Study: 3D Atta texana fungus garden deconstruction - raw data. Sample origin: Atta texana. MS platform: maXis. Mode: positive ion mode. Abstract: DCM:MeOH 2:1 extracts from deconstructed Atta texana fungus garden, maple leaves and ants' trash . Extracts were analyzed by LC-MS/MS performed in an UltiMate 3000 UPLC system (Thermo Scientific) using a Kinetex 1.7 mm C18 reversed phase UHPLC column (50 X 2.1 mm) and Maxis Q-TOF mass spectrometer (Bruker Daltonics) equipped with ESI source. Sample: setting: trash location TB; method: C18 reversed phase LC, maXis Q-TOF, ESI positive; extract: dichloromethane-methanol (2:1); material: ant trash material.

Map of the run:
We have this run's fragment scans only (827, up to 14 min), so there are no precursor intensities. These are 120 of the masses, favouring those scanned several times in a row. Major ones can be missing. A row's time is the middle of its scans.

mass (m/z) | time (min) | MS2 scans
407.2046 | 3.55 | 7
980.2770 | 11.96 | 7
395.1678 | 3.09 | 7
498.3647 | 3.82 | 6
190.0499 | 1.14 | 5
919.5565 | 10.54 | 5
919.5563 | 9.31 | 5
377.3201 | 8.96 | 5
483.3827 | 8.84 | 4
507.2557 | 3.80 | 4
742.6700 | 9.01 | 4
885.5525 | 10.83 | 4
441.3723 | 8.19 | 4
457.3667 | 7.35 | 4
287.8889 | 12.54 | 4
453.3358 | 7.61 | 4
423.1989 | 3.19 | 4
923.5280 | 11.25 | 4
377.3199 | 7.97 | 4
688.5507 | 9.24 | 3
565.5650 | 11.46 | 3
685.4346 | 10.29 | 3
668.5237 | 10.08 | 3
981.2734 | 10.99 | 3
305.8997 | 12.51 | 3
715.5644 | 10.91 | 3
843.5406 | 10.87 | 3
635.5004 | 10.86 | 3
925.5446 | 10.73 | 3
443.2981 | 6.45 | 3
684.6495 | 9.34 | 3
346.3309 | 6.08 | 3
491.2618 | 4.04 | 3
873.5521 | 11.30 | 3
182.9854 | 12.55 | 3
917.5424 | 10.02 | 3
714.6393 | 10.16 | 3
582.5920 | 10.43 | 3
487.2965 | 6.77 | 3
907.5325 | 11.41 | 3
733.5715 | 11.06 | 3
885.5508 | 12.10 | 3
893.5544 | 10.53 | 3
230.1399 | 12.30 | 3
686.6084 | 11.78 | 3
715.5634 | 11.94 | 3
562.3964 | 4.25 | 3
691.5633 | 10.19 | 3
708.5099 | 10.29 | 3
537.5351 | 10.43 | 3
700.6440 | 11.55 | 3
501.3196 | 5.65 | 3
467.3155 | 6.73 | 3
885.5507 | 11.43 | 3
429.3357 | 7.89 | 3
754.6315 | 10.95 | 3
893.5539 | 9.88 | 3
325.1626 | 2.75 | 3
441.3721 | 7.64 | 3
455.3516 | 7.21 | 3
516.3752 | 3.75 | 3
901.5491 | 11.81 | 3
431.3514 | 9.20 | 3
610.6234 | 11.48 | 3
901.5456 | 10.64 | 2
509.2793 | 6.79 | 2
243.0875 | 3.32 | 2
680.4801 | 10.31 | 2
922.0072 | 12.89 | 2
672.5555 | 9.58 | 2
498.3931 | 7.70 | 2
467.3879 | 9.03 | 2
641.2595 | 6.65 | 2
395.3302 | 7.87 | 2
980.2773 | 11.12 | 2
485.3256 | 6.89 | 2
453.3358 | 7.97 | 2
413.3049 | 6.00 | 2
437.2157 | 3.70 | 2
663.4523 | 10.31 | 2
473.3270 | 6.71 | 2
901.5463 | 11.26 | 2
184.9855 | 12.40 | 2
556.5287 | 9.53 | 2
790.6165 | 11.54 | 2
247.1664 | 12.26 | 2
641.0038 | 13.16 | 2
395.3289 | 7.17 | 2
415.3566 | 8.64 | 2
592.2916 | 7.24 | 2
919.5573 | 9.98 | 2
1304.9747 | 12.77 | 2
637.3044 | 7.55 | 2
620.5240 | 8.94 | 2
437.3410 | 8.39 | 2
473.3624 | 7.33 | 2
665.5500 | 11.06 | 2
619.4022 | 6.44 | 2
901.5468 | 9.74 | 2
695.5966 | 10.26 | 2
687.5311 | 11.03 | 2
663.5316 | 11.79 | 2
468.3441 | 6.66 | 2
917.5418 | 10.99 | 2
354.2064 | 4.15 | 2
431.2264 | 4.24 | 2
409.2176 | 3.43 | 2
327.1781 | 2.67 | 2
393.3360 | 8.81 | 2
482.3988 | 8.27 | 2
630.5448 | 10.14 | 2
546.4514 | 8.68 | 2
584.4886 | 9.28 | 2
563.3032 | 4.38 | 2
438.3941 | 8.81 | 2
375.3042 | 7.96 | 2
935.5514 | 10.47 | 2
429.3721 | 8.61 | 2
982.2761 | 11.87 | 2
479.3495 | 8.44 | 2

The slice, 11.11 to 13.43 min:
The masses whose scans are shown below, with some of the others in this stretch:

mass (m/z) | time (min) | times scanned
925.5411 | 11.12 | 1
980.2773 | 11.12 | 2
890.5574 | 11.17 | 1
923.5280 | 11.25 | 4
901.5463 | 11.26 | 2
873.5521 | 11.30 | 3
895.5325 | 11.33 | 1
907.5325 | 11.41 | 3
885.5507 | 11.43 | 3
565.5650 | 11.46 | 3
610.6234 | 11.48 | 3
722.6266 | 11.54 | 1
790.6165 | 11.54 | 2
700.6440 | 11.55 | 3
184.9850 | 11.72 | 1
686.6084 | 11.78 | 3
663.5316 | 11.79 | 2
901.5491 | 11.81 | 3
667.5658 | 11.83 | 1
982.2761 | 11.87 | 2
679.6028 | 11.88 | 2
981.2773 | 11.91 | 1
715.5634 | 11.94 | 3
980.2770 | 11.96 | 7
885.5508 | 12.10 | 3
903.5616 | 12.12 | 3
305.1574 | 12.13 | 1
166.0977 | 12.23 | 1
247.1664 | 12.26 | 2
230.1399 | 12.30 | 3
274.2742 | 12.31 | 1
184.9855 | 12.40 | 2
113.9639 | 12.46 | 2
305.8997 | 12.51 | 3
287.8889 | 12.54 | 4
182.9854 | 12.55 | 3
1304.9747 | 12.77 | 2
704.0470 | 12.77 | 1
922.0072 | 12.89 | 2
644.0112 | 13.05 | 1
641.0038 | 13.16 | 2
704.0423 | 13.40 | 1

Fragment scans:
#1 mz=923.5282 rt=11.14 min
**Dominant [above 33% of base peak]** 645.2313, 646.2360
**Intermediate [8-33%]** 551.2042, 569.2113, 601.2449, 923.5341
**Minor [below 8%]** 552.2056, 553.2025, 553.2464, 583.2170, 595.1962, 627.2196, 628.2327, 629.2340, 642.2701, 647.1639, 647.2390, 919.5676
Likely formula C55H72N4O7 ([M+Na]+, ion C55H72N4NaO7+). This scan alone may not settle the call. Estimated probability 0.72.
Annotated peaks:
  923.5341 precursor
  629.2340 C35H34N4NaO6+
  627.2196 C35H32N4NaO6+
  601.2449 C36H33N4O5+
  595.1962 C34H28N4NaO5+

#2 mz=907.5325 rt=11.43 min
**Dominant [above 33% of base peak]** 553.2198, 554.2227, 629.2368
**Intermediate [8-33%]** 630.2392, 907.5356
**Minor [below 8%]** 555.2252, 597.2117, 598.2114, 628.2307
Ion formula probably C55H72N4NaO6+. Estimated probability 0.51.
Possible structures for C55H72N4O6 [M+Na]+ (probability):
  Pheophytin-b, C=Cc1c(C)c2cc3nc(c4c5[nH]c(cc6nc(cc1[nH]2)C(C=O)=C6CC)c(C)c5C(=O)C4C(=O)OC)C(CCC(=O)OCC=C(C)CCCC(C)CCCC(C)CCCC(C)C)C3C: 0.13
  other: 0.87
Annotated peaks:
  907.5356 precursor
  597.2117 C34H30N4NaO5+
  553.2198 C33H30N4NaO3+

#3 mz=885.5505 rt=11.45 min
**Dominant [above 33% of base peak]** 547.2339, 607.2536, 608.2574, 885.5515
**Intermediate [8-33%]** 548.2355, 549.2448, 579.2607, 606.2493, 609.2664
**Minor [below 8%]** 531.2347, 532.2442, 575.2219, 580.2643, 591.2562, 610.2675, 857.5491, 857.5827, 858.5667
Likely formula C55H72N4O6 ([M+H]+, ion C55H73N4O6+). Estimated probability 0.90. Likely class: Tetrapyrroles and derivatives.
Annotated peaks:
  885.5515 precursor
  607.2536 C35H35N4O6+
  606.2493 C35H34N4O6+•
  579.2607 C34H35N4O5+
  547.2339 C33H31N4O4+

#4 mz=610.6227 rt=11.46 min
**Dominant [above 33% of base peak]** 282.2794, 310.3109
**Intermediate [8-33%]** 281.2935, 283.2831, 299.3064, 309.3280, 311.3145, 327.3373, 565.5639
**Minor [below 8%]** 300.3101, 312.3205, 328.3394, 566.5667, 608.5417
Candidate ion formulas, none certain: C38H80N3O2+ 0.45. Precursor loses C2H7N to 565.5639.

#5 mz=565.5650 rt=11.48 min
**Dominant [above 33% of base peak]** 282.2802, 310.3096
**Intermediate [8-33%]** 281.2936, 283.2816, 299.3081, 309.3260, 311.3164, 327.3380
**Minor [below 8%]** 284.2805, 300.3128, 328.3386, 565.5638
Likely N-[2-(hexadecanoylamino)ethyl]octadecanamide, CCCCCCCCCCCCCCCCCC(=O)NCCNC(=O)CCCCCCCCCCCCCCC or a close isomer (C36H72N2O2, [M+H]+). Estimated probability 0.73. Likely class: Fatty Acyls.
Annotated peaks:
  565.5638 precursor
  327.3380 C20H43N2O+
  310.3096 C20H40NO+
  309.3260 C20H41N2+
  282.2802 C18H36NO+
  281.2936 C18H37N2+

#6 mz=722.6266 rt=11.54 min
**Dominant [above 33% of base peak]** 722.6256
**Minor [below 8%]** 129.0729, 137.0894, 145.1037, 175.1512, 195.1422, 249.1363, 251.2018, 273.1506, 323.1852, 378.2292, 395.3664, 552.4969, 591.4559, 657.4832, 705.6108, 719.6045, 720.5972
Composition C42H85NNaO6+; not identified further. Another ion of the same compound would help confirm this.

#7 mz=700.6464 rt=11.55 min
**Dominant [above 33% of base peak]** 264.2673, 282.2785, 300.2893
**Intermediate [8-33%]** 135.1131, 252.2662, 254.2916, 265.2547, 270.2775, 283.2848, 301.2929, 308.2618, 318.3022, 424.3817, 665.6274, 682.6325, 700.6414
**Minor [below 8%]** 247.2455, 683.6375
Likely formula C42H85NO6 ([M+H]+, ion C42H86NO6+). This scan alone may not settle the call. Estimated probability 0.77.
Annotated peaks:
  700.6414 precursor
  682.6325 C42H84NO5+
  300.2893 C18H38NO2+
  282.2785 C18H36NO+
  264.2673 C18H34N+

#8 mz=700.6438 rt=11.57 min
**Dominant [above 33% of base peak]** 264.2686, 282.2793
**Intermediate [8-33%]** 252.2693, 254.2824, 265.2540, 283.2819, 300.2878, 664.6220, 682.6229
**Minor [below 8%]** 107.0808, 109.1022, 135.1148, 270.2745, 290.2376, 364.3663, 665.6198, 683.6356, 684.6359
Likely formula C42H85NO6 ([M+H]+, ion C42H86NO6+). Estimated probability 0.83.
Annotated peaks:
  664.6220 C42H82NO4+
  282.2793 C18H36NO+
  264.2686 C18H34N+
  252.2693 C17H34N+

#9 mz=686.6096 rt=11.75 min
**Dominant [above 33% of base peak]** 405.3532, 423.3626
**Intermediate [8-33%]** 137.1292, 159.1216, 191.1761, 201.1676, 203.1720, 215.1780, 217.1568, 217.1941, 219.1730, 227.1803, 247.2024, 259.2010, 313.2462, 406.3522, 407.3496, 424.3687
Composition C44H80NO4+; not identified further. This scan alone may not settle the call. Some main peaks are unassigned, so the spectrum may be mixed.

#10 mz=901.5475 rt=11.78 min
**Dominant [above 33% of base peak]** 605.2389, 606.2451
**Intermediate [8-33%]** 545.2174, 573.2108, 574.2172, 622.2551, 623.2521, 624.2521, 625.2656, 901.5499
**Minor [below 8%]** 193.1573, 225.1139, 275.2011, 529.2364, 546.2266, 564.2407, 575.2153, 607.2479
[M+H]+ of C55H72N4O7; a weak lead is C=Cc1c(C)c2cc3nc(c4c5[nH]c(cc6nc(cc1[nH]2)C(C=O)=C6CC)c(C)c5C(=O)C4(O)C(=O)OC)C(CCC(=O)OCC=C(C)CCCC(C)CCCC(C)CCCC(C)C)C3C or something close to it. Estimated probability 0.51. Likely class: Tetrapyrroles and derivatives.
Annotated peaks:
  901.5499 precursor
  625.2656 C35H37N4O7+
  623.2521 C35H35N4O7+
  622.2551 C36H36N3O7+
  605.2389 C35H33N4O6+
  573.2108 C34H29N4O5+
  546.2266 C35H32NO5+
  545.2174 C33H29N4O4+
  529.2364 C36H33O4+

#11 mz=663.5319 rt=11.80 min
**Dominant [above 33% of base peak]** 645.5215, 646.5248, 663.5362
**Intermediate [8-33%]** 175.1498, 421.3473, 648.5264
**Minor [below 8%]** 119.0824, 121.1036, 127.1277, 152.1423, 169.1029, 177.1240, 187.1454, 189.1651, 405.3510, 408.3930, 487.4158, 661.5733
Reads as inorganic or metal-containing ion. Estimated probability 0.80.

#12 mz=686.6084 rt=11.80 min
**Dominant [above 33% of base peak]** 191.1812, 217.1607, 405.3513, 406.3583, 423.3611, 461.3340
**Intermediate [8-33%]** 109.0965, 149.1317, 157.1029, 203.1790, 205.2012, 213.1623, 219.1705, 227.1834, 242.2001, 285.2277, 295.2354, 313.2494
Ion formula probably C44H80NO4+. Some main peaks are unassigned, so the spectrum may be mixed.

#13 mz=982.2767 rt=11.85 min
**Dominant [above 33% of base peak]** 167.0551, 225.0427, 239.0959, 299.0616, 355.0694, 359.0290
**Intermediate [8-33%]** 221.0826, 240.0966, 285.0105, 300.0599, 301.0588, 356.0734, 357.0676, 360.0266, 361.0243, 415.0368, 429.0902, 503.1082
Reads as siloxane background ion. Estimated probability 0.95.

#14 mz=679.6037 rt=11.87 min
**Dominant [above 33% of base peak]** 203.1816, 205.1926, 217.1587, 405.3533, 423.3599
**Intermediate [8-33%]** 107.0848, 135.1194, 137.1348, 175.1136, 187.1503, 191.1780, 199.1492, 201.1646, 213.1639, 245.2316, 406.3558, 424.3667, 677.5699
Ion formula probably C46H79O3+. This scan alone may not settle the call.

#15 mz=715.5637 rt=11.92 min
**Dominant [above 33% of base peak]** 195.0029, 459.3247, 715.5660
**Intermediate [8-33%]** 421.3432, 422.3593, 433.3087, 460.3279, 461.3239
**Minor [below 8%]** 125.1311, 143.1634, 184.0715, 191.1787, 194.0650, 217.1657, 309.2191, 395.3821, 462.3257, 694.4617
Ion formula probably C46H76NaO4+. This scan alone may not settle the call. Estimated probability 0.77.
Annotated peaks:
  715.5660 precursor
  459.3247 C30H44NaO2+
  421.3432 C28H46NaO+
  309.2191 C20H30NaO+
  191.1787 C14H23+

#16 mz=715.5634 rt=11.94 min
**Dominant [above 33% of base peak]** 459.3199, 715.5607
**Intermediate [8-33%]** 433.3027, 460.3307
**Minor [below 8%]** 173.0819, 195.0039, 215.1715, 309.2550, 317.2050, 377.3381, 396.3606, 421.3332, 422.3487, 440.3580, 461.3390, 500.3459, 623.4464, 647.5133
Ion formula probably C46H76NaO4+. Another ion of the same compound would help confirm this.

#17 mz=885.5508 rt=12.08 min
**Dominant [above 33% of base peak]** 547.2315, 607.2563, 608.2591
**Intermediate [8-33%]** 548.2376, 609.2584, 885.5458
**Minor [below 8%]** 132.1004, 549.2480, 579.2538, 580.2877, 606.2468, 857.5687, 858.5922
Likely formula C55H72N4O6 ([M+H]+, ion C55H73N4O6+). Estimated probability 0.89. Likely class: Tetrapyrroles and derivatives.
Annotated peaks:
  885.5458 precursor
  607.2563 C35H35N4O6+
  549.2480 C33H33N4O4+
  547.2315 C33H31N4O4+

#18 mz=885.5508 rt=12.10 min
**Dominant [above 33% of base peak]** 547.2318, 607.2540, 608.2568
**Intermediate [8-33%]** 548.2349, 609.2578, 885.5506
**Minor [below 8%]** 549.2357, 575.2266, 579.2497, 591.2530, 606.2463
Likely formula C55H72N4O6 ([M+H]+, ion C55H73N4O6+). Estimated probability 0.89. Likely class: Tetrapyrroles and derivatives.
Annotated peaks:
  885.5506 precursor
  607.2540 C35H35N4O6+
  547.2318 C33H31N4O4+

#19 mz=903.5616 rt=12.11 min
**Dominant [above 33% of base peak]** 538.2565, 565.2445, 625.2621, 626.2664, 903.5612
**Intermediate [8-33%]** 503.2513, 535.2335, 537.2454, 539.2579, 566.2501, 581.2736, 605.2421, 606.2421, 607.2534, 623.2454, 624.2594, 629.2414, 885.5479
Ion formula probably C55H75N4O7+. Another ion of the same compound would help confirm this. Estimated probability 0.80.
Annotated peaks:
  903.5612 precursor
  885.5479 C55H73N4O6+
  625.2621 C35H37N4O7+
  624.2594 C35H36N4O7+•
  607.2534 C35H35N4O6+
  605.2421 C35H33N4O6+
  581.2736 C34H37N4O5+
  565.2445 C33H33N4O5+
  537.2454 C29H35N3O7+•
  535.2335 C32H31N4O4+

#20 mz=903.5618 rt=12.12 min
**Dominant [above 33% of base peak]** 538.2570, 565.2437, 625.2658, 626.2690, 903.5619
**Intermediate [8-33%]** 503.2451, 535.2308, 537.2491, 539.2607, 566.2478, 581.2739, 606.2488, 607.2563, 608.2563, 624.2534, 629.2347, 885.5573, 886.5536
Ion formula probably C55H75N4O7+. Another ion of the same compound would help confirm this. Estimated probability 0.81.
Annotated peaks:
  903.5619 precursor
  625.2658 C35H37N4O7+
  607.2563 C35H35N4O6+
  606.2488 C37H36NO7+
  581.2739 C34H37N4O5+
  565.2437 C33H33N4O5+
  539.2607 C29H37N3O7+•
  537.2491 C32H33N4O4+

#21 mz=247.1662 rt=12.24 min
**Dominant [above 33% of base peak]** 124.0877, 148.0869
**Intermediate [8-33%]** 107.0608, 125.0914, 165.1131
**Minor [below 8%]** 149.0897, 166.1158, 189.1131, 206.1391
Composition C12H19N6+; not identified further. This scan alone may not settle the call. Estimated probability 0.97.
Annotated peaks:
  189.1131 C10H13N4+
  165.1131 C8H13N4+
  148.0869 C8H10N3+
  124.0877 C6H10N3+
  107.0608 C6H7N2+

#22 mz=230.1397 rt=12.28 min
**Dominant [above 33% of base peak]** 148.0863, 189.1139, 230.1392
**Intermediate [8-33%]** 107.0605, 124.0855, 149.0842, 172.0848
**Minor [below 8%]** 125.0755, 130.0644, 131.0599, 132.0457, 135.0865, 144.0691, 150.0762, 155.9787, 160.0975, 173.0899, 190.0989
Composition C12H16N5+; not identified further. Estimated probability 0.98. Likely class: Diazines. This scan alone may not settle the call.
Annotated peaks:
  230.1392 precursor
  189.1139 C10H13N4+
  148.0863 C8H10N3+
  131.0599 C8H7N2+
  107.0605 C6H7N2+

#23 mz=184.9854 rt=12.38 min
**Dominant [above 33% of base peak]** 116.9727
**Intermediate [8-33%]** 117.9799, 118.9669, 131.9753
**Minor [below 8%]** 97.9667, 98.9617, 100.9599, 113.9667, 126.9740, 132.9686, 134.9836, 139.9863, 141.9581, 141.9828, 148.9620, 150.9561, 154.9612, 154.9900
Reads as inorganic or metal-containing ion. Estimated probability 0.80.

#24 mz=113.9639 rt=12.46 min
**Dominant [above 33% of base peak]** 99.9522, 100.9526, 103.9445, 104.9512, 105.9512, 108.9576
Reads as inorganic or metal-containing ion. Estimated probability 0.80.

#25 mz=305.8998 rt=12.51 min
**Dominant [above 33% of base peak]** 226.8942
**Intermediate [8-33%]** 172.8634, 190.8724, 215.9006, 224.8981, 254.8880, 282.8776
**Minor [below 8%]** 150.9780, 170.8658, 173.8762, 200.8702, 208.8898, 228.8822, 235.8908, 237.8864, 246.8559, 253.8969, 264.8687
Reads as inorganic or metal-containing ion. Estimated probability 0.65.

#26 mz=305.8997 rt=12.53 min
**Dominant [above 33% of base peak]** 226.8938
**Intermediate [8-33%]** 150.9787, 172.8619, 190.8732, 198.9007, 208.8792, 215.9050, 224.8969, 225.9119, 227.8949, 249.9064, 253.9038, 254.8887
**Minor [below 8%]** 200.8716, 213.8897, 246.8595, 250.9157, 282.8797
Reads as inorganic or metal-containing ion. This scan alone may not settle the call. Estimated probability 0.78.

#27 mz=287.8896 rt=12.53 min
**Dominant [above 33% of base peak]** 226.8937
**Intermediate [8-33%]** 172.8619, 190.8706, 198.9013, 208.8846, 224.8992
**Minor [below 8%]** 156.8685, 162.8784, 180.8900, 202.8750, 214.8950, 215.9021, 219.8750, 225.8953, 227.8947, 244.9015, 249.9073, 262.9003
Reads as inorganic or metal-containing ion. Estimated probability 0.80.

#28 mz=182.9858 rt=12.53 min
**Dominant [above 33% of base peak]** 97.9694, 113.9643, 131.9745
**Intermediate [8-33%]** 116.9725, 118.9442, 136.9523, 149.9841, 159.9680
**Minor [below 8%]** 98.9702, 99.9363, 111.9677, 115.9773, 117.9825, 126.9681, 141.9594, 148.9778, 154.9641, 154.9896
Reads as inorganic or metal-containing ion. Estimated probability 0.80.

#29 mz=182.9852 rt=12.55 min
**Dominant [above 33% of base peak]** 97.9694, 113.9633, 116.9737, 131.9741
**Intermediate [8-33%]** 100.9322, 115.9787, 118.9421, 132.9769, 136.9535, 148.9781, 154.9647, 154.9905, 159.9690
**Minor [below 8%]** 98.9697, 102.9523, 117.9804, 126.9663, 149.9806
Reads as inorganic or metal-containing ion. Estimated probability 0.80.

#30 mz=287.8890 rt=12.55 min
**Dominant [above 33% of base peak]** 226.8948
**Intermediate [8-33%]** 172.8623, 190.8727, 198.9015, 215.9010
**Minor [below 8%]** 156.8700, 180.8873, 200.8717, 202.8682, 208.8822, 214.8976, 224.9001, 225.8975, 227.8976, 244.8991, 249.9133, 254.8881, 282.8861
Reads as inorganic or metal-containing ion. Estimated probability 0.80.

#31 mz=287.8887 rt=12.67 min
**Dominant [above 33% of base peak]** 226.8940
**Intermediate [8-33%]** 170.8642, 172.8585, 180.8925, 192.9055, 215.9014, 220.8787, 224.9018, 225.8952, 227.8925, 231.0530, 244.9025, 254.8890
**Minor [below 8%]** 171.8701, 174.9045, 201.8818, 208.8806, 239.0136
Reads as inorganic or metal-containing ion. Estimated probability 0.65.

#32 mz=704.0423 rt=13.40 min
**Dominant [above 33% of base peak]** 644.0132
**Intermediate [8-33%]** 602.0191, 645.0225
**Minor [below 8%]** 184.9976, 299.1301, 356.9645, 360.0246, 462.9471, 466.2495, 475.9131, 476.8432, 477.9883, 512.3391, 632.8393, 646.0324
Best formula C19H21ClF3N3O20 as [M+H]+; not identified further.
Annotated peaks:
  645.0225 C17H20ClF2N2O20+
  644.0132 C18H18ClF3NO19+
  184.9976 C6H5ClF3O+

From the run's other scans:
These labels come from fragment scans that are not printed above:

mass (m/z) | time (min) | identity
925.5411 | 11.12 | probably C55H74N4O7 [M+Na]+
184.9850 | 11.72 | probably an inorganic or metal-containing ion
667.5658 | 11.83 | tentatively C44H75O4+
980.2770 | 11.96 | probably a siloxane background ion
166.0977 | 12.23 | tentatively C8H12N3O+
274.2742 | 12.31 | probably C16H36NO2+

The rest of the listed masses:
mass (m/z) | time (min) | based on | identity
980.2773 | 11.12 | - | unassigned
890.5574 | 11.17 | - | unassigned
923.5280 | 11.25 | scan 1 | probably C55H72N4O7 [M+Na]+
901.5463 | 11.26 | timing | probably [M+H]+ of the molecule that gives 923.5280 (C55H72N4O7)
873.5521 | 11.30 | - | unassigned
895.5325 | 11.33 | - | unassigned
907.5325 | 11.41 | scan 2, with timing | probably [M+Na]+ of the molecule that gives 885.5507 (C55H72N4O6)
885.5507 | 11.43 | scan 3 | probably C55H72N4O6 [M+H]+
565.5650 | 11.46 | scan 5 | likely N-[2-(hexadecanoylamino)ethyl]octadecanamide or an isomer, C36H72N2O2 [M+H]+, usually a lab contaminant
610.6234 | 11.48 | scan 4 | unassigned
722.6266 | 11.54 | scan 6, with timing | probably [M+Na]+ of the molecule that gives 700.6440 (C42H85NO6)
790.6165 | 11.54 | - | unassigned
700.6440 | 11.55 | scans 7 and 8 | probably C42H85NO6 [M+H]+
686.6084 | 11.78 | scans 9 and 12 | probably C44H80NO4+ (the spectrum may be mixed)
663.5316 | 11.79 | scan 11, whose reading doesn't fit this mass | unassigned
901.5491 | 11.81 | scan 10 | tentatively C=Cc1c(C)c2cc3nc(c4c5[nH]c(cc6nc(cc1[nH]2)C(C=O)=C6CC)c(C)c5C(=O)C4(O)C(=O)OC)C(CCC(=O)OCC=C(C)CCCC(C)CCCC(C)CCCC(C)C)C3C or an isomer, C55H72N4O7 [M+H]+
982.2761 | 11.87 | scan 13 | probably a siloxane background ion
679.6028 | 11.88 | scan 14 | tentatively C46H79O3+
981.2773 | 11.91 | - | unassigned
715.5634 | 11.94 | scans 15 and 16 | tentatively C46H76NaO4+
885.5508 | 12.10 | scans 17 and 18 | probably C55H72N4O6 [M+H]+
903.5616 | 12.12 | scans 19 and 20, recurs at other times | tentatively C55H75N4O7+ (perhaps background, or a peak's tail)
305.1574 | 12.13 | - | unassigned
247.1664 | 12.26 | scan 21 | probably C12H19N6+
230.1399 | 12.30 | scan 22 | probably C12H16N5+
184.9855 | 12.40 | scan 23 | probably an inorganic or metal-containing ion
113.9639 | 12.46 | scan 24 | probably an inorganic or metal-containing ion
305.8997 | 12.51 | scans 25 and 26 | probably an inorganic or metal-containing ion
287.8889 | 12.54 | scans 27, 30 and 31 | probably an inorganic or metal-containing ion
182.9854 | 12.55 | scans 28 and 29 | probably an inorganic or metal-containing ion
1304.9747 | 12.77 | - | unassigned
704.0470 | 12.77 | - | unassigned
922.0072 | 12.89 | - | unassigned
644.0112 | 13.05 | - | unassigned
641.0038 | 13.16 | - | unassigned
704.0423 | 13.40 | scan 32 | probably C19H21ClF3N3O20 [M+H]+

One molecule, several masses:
- At 11.25 min, 2 masses probably come from one molecule, C55H72N4O7: 923.5280 [M+Na]+ and 901.5463 [M+H]+.
- At 11.43 min, 2 masses probably come from one molecule, C55H72N4O6: 885.5507 [M+H]+ and 907.5325 [M+Na]+.
- At 11.55 min, 2 masses probably come from one molecule, C42H85NO6: 700.6440 [M+H]+ and 722.6266 [M+Na]+.